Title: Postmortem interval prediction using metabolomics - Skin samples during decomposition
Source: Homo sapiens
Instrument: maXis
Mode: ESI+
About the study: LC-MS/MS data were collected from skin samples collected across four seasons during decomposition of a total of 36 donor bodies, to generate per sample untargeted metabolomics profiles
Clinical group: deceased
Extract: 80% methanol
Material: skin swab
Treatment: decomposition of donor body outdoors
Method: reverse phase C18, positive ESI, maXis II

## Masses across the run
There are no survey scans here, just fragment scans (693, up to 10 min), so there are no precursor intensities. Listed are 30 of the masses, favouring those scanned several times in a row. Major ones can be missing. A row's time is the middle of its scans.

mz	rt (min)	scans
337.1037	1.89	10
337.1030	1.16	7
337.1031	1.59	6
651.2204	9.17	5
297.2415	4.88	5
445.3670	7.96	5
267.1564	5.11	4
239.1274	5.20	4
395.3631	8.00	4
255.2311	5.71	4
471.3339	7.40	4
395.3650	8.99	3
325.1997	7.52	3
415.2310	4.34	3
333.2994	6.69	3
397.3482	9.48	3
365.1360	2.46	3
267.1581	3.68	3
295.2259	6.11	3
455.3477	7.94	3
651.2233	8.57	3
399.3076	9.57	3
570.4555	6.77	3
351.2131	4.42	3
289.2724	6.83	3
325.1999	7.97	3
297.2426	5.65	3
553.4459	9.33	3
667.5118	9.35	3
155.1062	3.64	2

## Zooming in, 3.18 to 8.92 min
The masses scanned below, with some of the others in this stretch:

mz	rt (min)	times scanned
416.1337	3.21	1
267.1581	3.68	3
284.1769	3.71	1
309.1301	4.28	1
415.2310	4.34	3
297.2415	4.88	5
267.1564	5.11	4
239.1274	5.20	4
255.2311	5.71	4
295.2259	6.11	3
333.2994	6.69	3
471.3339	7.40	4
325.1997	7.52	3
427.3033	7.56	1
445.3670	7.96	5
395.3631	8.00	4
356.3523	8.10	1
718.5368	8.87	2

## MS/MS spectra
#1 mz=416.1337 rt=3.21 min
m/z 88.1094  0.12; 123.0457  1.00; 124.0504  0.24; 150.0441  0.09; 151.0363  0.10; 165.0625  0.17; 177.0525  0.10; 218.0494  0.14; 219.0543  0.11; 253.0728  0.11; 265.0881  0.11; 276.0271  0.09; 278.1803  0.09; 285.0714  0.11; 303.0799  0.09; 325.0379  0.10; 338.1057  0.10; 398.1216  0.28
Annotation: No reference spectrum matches. No formula scored well. Losses from the precursor: H2O to 398.1216.

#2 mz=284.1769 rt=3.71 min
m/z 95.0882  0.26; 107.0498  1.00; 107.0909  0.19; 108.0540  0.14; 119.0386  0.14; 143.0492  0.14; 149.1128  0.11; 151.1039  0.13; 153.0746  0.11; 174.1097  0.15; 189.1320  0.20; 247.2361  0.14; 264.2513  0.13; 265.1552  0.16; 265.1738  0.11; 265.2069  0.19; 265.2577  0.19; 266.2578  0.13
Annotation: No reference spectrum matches. No formula scored well.

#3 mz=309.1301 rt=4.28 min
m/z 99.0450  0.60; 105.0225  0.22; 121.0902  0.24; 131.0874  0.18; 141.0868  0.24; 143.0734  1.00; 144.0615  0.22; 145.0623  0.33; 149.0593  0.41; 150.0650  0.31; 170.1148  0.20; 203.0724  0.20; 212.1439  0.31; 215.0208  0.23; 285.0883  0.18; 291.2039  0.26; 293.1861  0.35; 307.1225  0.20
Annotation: Best ion formula, uncertain: C16H21O6+. This ion alone may not settle the call. Some main peaks are unassigned, so the spectrum may be mixed.

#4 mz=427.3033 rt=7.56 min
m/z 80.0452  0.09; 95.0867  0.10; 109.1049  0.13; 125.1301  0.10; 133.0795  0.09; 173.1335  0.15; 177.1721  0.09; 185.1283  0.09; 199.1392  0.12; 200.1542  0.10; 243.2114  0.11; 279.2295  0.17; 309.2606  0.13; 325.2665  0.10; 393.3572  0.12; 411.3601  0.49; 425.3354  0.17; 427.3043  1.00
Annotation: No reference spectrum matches. No formula scored well. Small ions: 95.0867 C7H11+.

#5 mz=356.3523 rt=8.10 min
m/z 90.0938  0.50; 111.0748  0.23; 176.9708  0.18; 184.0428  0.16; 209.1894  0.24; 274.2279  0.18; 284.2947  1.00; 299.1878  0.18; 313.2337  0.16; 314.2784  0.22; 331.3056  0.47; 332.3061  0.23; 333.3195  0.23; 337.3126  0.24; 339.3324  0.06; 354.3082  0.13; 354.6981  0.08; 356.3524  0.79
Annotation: Best ion formula, uncertain: C22H46NO2+.

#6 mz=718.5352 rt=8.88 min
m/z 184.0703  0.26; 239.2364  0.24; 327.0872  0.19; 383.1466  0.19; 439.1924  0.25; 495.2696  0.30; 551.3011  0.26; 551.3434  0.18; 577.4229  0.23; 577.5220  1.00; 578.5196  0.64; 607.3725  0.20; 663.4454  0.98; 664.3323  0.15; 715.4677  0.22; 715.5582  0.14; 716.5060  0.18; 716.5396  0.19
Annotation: Best ion formula, uncertain: C39H77NO8P+.

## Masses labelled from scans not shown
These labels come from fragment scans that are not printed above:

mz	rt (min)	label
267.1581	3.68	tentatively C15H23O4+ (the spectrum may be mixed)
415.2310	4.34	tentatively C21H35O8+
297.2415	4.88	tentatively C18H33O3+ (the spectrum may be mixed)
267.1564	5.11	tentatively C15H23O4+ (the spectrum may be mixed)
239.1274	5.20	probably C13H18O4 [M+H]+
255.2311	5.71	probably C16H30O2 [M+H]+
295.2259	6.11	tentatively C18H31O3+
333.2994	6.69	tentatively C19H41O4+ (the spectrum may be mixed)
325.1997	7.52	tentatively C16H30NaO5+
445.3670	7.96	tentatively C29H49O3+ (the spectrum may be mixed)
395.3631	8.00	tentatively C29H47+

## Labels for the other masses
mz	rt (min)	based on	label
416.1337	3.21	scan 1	no label
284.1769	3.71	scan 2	no label
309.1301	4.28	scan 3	tentatively C16H21O6+ (the spectrum may be mixed)
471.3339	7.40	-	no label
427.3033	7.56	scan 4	no label
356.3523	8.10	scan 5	tentatively C22H46NO2+
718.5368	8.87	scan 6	tentatively C39H77NO8P+